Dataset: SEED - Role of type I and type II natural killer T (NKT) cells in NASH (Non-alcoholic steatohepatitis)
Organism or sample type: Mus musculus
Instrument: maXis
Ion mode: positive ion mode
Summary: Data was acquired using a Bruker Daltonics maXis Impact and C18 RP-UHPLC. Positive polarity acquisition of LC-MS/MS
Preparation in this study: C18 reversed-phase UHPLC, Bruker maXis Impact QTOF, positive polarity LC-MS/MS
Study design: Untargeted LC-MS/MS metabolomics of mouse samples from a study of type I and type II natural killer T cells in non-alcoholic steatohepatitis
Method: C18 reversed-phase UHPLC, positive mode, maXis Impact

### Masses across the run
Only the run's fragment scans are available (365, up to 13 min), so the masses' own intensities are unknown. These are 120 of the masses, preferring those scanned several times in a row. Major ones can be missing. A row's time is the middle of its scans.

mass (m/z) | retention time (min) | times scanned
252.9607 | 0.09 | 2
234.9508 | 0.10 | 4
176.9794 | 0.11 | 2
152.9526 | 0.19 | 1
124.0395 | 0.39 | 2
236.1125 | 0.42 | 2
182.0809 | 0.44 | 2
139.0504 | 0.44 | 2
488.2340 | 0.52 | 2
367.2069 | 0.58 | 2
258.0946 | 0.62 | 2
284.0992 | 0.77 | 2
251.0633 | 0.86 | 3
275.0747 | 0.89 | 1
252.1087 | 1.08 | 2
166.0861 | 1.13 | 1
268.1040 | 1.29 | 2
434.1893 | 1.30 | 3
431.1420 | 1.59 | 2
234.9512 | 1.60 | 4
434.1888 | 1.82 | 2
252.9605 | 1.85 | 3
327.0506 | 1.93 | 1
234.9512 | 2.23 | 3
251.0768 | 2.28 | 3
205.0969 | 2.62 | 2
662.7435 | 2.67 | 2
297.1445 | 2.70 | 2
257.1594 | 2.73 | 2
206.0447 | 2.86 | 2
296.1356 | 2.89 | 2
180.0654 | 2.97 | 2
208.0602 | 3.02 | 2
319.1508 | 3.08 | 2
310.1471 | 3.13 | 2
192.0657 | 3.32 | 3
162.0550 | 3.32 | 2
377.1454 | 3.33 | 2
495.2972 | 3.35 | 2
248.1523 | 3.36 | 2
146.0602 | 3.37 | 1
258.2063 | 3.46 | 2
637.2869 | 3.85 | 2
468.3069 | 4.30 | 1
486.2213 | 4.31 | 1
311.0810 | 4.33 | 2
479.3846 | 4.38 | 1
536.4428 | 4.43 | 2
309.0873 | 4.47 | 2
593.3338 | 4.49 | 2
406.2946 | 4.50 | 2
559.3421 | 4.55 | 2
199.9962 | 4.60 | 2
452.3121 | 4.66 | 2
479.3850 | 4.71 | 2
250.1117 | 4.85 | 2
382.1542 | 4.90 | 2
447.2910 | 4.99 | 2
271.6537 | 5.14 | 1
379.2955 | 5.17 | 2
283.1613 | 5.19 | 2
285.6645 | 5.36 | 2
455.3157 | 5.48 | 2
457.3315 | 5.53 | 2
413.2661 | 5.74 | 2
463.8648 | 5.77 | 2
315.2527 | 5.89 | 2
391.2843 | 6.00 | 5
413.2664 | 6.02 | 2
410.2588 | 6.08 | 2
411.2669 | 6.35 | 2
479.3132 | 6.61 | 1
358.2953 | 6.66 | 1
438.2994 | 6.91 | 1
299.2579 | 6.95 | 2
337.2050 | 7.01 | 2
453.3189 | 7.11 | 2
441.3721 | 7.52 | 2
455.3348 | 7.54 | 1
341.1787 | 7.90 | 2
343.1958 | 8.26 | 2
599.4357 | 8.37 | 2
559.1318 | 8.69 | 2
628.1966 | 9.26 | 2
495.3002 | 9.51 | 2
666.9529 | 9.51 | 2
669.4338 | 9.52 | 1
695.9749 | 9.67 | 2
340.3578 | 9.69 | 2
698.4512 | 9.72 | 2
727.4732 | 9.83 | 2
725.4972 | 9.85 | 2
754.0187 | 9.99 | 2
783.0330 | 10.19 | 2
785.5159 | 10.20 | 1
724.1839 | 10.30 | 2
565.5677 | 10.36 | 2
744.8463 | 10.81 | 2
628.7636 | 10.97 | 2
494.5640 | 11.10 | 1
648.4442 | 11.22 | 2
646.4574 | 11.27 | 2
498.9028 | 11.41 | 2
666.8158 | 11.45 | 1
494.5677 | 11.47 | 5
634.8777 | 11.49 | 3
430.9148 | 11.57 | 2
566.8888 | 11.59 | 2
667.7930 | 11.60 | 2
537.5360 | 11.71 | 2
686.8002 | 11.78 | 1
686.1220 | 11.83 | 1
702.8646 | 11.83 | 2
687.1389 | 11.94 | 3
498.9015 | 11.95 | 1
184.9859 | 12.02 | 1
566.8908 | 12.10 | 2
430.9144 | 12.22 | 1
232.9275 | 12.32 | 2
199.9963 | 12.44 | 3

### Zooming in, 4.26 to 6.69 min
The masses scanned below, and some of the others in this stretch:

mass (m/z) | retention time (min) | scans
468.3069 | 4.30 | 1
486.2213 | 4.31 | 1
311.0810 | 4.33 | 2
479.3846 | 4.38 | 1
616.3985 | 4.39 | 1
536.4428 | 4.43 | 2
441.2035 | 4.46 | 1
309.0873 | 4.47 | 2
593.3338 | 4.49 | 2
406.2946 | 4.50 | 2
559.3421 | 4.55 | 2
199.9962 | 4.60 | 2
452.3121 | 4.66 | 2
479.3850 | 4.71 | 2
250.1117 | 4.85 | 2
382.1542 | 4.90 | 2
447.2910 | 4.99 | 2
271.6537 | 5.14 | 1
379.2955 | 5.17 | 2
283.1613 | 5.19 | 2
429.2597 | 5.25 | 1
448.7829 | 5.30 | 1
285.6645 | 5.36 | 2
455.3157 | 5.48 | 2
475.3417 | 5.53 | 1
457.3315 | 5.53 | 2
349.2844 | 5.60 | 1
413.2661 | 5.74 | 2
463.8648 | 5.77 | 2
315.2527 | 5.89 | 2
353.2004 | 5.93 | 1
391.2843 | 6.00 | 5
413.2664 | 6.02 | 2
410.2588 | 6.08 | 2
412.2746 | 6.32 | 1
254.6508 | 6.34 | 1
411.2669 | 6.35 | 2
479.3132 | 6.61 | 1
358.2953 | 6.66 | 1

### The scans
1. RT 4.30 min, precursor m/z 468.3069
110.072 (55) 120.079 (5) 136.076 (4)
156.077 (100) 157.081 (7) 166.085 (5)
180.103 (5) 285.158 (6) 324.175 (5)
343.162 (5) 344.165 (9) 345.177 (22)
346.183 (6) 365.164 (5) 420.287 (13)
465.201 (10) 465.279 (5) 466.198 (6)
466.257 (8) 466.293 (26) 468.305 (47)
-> Best ion formula, uncertain: C24H42N3O6+. This scan alone may not settle the call.
Peaks:
468.305: C24H42N3O6+ precursor
420.287: C23H38N3O4+ loss of CH4O2
156.077: C6H10N3O2+
136.076: C8H10NO+
110.072: C5H8N3+

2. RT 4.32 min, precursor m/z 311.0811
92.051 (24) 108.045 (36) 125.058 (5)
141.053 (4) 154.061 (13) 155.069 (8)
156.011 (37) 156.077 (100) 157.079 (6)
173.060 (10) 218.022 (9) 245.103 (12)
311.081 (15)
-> [M+H]+ of C12H14N4O4S, probably Sulfadimethoxine, COc1cc(NS(=O)(=O)c2ccc(N)cc2)nc(OC)n1. Class: Benzene and substituted derivatives.
Peaks:
311.081: C12H15N4O4S+ precursor
156.077: C6H10N3O2+ (*Nc1cc(OC)nc(OC)n1)
156.011: C6H6NO2S+ (*S(=O)(=O)c1ccc(N)cc1)
154.061: C6H8N3O2+ (*Nc1cc(OC)nc(OC)n1)
108.045: C6H6NO+
Structure candidates for C12H14N4O4S [M+H]+, most likely first:
Sulfadimethoxine, COc1cc(NS(=O)(=O)c2ccc(N)cc2)nc(OC)n1 0.79
sulphamoprine, COc1cc(OC)nc(NS(=O)(=O)c2ccc(N)cc2)n1 0.09
Sulfadoxine, COc1ncnc(NS(=O)(=O)c2ccc(N)cc2)c1OC 0.05
other 0.07

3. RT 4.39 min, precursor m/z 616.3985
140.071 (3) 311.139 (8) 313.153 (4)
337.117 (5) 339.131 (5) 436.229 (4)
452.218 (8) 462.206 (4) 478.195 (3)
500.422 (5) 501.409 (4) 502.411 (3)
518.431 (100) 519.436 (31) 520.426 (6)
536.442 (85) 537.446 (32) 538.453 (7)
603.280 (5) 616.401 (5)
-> Likely formula C31H57N3O7S ([M+H]+, ion C31H58N3O7S+). Class: Steroids and steroid derivatives.
Peaks:
616.401: C31H58N3O7S+ precursor
536.442: C31H58N3O4+ loss of SO3
518.431: C31H56N3O3+ loss of H2O4S
501.409: C28H57N2O3S+ loss of C3HNO4
311.139: C18H19N2O3+
Structure candidates for C31H57N3O7S [M+H]+, most likely first:
CC(CCC(=O)NCCCCNCCCN)C1CCC2C3C(O)CC4CC(OS(=O)(=O)O)CCC4(C)C3CC(O)C12C (in silico) 0.11
CC(CCC(=O)NCCCNCCCCN)C1CCC2C3C(O)CC4CC(OS(=O)(=O)O)CCC4(C)C3CC(O)C12C (in silico) 0.05
CC(CCC(=O)NCCCCNCCCN)C1CCC2C3C(OS(=O)(=O)O)CC4CC(O)CCC4(C)C3CC(O)C12C (in silico) 0.05
other 0.79

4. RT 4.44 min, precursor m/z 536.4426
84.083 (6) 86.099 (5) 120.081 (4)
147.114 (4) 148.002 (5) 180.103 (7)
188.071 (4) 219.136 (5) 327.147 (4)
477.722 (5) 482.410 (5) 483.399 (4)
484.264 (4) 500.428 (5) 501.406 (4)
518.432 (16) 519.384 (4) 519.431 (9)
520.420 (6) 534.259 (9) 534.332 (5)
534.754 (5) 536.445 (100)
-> Best ion formula, uncertain: C31H58N3O4+.

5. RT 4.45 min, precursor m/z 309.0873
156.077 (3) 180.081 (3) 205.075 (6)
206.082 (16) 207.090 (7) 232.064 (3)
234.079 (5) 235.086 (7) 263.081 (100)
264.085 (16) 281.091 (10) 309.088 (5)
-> [M+H]+ of C17H12N2O4, probably Flazin, O=C(O)c1cc2c([nH]c3ccccc32)c(-c2ccc(CO)o2)n1.
Peaks:
309.088: C17H13N2O4+ precursor
281.091: C16H13N2O3+ loss of CO
263.081: C16H11N2O2+ loss of CH2O2
235.086: C15H11N2O+ loss of C2H2O3
Structure candidates for C17H12N2O4 [M+H]+, most likely first:
Flazin, O=C(O)c1cc2c([nH]c3ccccc32)c(-c2ccc(CO)o2)n1 0.81
other 0.19

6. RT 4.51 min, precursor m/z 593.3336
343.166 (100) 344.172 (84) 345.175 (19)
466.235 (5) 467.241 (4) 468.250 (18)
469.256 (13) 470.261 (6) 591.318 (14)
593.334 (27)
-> Likely formula C33H44N4O6 ([M+H]+, ion C33H45N4O6+). Class: Tetrapyrroles and derivatives.
Peaks:
593.334: C33H45N4O6+ precursor
469.256: C26H35N3O5+•
468.250: C26H34N3O5+ loss of C7H11NO
466.235: C26H32N3O5+ loss of C7H13NO
343.166: C19H23N2O4+
Structure candidates for C33H44N4O6 [M+H]+, most likely first:
CCC1=C(C)C(=O)NC1CC1=NC(=Cc2[nH]c(CC3NC(=O)C(CC)C3C)c(C)c2CCC(=O)O)C(CCC(=O)O)=C1C (in silico) 0.12
CCC=C(C)C(Cc1[nH]c(C=C2N=C(CC3NC(=O)C(C)=C3CC)C(C)=C2CCC(=O)O)c(CCC(=O)O)c1C)NC=O 0.04
other 0.84

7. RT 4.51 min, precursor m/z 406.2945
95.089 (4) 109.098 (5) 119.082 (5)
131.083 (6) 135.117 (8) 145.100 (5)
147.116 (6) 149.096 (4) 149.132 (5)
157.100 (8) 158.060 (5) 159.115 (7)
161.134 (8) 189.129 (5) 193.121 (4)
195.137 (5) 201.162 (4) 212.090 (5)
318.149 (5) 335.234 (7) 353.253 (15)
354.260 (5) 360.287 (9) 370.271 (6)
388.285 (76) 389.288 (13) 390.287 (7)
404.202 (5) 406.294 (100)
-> Ion formula C24H40NO4+; adduct and structure open. This scan alone may not settle the call.
Peaks:
406.294: C24H40NO4+ precursor
388.285: C24H38NO3+ loss of H2O
161.134: C12H17+
158.060: C10H8NO+
149.096: C10H13O+
147.116: C11H15+
135.117: C10H15+

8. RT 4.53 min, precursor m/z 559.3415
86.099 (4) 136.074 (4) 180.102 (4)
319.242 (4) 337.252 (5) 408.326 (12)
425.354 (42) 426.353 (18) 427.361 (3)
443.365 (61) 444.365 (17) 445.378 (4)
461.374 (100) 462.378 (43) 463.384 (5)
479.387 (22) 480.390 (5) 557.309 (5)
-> Likely formula C28H50N2O7S ([M+H]+, ion C28H51N2O7S+).

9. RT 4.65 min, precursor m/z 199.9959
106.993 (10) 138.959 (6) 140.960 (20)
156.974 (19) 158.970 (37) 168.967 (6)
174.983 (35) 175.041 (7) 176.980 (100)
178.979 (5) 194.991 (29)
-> Likely inorganic or metal-containing ion.

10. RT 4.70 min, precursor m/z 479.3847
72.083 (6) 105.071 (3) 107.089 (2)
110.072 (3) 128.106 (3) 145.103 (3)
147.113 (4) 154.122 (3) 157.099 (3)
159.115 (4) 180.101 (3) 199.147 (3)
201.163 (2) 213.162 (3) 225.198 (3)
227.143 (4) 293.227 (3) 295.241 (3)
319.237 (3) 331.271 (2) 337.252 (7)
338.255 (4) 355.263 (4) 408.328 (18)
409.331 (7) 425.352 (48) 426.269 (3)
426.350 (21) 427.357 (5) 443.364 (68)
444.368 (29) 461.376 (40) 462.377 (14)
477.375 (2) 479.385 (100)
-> Likely Putrescine-CA, CC(CCC(=O)NCCCCN)C1CCC2C3C(O)CC4CC(O)CCC4(C)C3CC(O)C12C or a close isomer (C28H50N2O4, [M+H]+). Class: Steroids and steroid derivatives.
Peaks:
479.385: C28H51N2O4+ precursor
461.376: C28H49N2O3+ loss of H2O
443.364: C28H47N2O2+ loss of 2 H2O
425.352: C28H45N2O+ loss of 3 H2O
408.328: C28H42NO+
227.143: C16H19O+
154.122: C9H16NO+
147.113: C6H15N2O2+
105.071: C8H9+
Structure candidates for C28H50N2O4 [M+H]+, most likely first:
Putrescine-CA, CC(CCC(=O)NCCCCN)C1CCC2C3C(O)CC4CC(O)CCC4(C)C3CC(O)C12C 0.48
CC(CCC(=O)NCCCCN)C1CCC2C3C(O)C(O)C4CC(O)CCC4(C)C3CCC12C (in silico) 0.03
other 0.49

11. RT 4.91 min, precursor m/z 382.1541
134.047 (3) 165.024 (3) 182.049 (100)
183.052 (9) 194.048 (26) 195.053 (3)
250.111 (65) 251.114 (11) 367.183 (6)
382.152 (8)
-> [M+H]+ of C16H23N5O4S, probably CSc1nc(NCC=C(C)C)c2ncn(C3OC(CO)C(O)C3O)c2n1. Class: Purine nucleosides.
Peaks:
382.152: C16H24N5O4S+ precursor
250.111: C10H20NO4S+ loss of C6H4N4
Structure candidates for C16H23N5O4S [M+H]+, most likely first:
CSc1nc(NCC=C(C)C)c2ncn(C3OC(CO)C(O)C3O)c2n1 0.77
other 0.23

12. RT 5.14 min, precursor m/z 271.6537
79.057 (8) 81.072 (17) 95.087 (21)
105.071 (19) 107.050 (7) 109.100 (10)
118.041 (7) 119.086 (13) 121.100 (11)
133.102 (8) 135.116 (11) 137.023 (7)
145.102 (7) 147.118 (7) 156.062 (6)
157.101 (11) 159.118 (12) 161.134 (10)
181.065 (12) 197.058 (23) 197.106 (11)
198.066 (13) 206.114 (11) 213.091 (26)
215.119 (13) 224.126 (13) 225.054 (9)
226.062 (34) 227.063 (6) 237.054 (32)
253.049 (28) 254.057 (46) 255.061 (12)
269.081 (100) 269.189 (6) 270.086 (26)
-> Not annotated.

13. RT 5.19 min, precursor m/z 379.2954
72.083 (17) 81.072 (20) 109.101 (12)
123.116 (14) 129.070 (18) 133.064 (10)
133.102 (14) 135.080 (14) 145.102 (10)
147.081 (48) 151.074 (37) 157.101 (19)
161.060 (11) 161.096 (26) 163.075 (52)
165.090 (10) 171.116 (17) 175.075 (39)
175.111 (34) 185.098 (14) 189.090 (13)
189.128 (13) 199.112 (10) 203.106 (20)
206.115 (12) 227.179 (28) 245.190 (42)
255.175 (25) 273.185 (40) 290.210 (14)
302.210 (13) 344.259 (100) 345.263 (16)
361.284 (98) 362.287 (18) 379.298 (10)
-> Best ion formula, uncertain: C22H39N2O3+.
Peaks:
379.298: C22H39N2O3+ precursor
361.284: C22H37N2O2+ loss of H2O
344.259: C22H34NO2+ loss of H2O + NH3
245.190: C17H25O+ loss of C5H14N2O2
203.106: C13H15O2+
199.112: C14H15O+
189.128: C13H17O+ loss of C9H22N2O2
175.111: C12H15O+
175.075: C11H11O2+
165.090: C10H13O2+
163.075: C10H11O2+
161.096: C11H13O+
161.060: C10H9O2+
157.101: C12H13+
147.081: C10H11O+
145.102: C11H13+
135.080: C9H11O+
133.102: C10H13+
133.064: C9H9O+
129.070: C10H9+
123.116: C9H15+
109.101: C8H13+

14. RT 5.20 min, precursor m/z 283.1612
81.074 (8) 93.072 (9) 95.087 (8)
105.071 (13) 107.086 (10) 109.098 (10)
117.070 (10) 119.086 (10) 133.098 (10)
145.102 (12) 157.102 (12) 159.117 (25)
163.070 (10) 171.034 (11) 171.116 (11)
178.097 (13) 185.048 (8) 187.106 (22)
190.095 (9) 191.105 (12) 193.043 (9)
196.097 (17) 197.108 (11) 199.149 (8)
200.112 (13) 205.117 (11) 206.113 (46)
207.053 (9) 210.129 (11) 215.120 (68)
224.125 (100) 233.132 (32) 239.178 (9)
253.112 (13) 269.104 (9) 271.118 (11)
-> Not annotated.

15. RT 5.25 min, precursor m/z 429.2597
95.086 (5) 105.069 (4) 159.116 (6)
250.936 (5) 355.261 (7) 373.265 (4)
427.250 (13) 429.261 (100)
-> Best ion formula, uncertain: C24H38NaO5+. This scan alone may not settle the call.

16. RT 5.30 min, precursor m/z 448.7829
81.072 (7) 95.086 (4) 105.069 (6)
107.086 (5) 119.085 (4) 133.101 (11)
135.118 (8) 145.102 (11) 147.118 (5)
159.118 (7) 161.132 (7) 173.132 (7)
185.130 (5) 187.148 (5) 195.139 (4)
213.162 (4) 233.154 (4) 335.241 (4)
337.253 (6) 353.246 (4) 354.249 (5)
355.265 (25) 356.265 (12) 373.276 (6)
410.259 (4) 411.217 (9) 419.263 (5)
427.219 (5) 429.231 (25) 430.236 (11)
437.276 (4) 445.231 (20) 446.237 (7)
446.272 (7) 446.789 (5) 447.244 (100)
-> Small ions: 173.132 C13H17+, 145.102 C11H13+, 107.086 C8H11+.

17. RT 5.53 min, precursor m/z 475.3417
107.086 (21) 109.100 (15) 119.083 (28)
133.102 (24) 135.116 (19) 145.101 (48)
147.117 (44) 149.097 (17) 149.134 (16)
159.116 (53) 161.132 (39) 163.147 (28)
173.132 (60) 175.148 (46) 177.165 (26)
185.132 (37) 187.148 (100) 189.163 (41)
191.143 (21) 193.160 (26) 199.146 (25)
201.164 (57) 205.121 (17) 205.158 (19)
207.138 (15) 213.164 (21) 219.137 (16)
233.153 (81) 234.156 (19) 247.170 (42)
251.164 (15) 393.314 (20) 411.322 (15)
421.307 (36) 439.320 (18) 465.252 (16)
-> Likely formula C29H46O5 ([M+H]+, ion C29H47O5+). Class: Prenol lipids.
Peaks:
439.320: C29H43O3+ loss of 2 H2O
393.314: C28H41O+
251.164: C15H23O3+
247.170: C16H23O2+
213.164: C16H21+
207.138: C13H19O2+
205.158: C14H21O+
201.164: C15H21+
191.143: C13H19O+
189.163: C14H21+
187.148: C14H19+
185.132: C14H17+
175.148: C13H19+
161.132: C12H17+
149.097: C10H13O+
147.117: C11H15+
145.101: C11H13+
135.116: C10H15+
133.102: C10H13+
107.086: C8H11+

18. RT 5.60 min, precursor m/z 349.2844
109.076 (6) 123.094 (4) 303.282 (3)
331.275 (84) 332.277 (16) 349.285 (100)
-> Ion formula C21H37N2O2+; adduct and structure open.
Peaks:
349.285: C21H37N2O2+ precursor
331.275: C21H35N2O+ loss of H2O
109.076: C6H9N2+

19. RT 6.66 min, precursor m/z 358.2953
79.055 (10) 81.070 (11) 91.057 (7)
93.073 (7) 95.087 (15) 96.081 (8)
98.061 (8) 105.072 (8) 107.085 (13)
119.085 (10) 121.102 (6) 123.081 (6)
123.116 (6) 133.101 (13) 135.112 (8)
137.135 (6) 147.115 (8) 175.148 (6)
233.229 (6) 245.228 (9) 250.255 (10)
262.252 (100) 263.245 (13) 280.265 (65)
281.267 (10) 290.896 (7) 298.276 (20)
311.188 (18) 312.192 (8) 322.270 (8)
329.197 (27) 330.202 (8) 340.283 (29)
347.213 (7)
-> Candidate ion formulas, none certain: C20H40NO4+ 0.89. If right, neutral C20H39NO4, [M+H]+. If C20H40NO4+: fragment formulas: 280.265 C18H34NO+, 262.252 C18H32N+, 175.148 C13H19+, 133.101 C10H13+, 123.116 C9H15+, 123.081 C8H11O+, 121.102 C9H13+, 119.085 C9H11+, 107.085 C8H11+, 96.081 C6H10N+, 95.087 C7H11+, 81.070 C6H9+.

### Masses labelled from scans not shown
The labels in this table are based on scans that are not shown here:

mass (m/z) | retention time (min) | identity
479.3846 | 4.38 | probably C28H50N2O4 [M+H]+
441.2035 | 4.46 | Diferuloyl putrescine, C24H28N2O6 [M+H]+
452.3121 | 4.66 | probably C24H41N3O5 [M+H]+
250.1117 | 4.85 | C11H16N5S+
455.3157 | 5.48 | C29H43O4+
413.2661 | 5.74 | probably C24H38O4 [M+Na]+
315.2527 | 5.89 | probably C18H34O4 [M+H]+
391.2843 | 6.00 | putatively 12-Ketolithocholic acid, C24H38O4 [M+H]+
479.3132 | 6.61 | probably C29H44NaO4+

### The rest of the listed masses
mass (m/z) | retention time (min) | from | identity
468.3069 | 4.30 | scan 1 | tentatively C24H42N3O6+
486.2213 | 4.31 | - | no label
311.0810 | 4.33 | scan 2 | likely Sulfadimethoxine, C12H14N4O4S [M+H]+, often an added standard
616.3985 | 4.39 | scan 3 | probably C31H57N3O7S [M+H]+
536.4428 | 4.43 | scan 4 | tentatively C31H58N3O4+
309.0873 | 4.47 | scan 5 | likely Flazin, C17H12N2O4 [M+H]+
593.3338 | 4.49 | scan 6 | probably C33H44N4O6 [M+H]+
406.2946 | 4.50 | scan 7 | probably C24H40NO4+
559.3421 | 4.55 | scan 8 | probably C28H50N2O7S [M+H]+
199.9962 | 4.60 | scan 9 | probably an inorganic or metal-containing ion
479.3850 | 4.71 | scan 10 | likely Putrescine-CA or an isomer, C28H50N2O4 [M+H]+
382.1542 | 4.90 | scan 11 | likely CSc1nc(NCC=C(C)C)c2ncn(C3OC(CO)C(O)C3O)c2n1, C16H23N5O4S [M+H]+
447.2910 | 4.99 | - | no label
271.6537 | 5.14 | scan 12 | no label
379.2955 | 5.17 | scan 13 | tentatively C22H39N2O3+
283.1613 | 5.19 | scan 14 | no label
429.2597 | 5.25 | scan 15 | tentatively C24H38NaO5+
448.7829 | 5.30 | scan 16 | no label
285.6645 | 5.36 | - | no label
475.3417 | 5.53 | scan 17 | probably C29H46O5 [M+H]+
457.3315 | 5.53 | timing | probably [M+H-H2O]+ of the molecule that gives 475.3417 (C29H46O5)
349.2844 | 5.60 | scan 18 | C21H37N2O2+
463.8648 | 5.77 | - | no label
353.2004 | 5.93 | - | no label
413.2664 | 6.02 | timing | probably [M+Na]+ of the molecule that gives 391.2843 (putatively 12-Ketolithocholic acid)
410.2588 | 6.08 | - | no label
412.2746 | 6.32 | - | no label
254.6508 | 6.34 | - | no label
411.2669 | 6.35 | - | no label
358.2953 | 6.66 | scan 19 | no label

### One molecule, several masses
- At 5.53 min, 2 masses probably come from one molecule, C29H46O5: 475.3417 [M+H]+ and 457.3315 [M+H-H2O]+.
- At 6.00 min, 2 masses probably come from one molecule, putatively 12-Ketolithocholic acid (C24H38O4): 391.2843 [M+H]+ and 413.2664 [M+Na]+.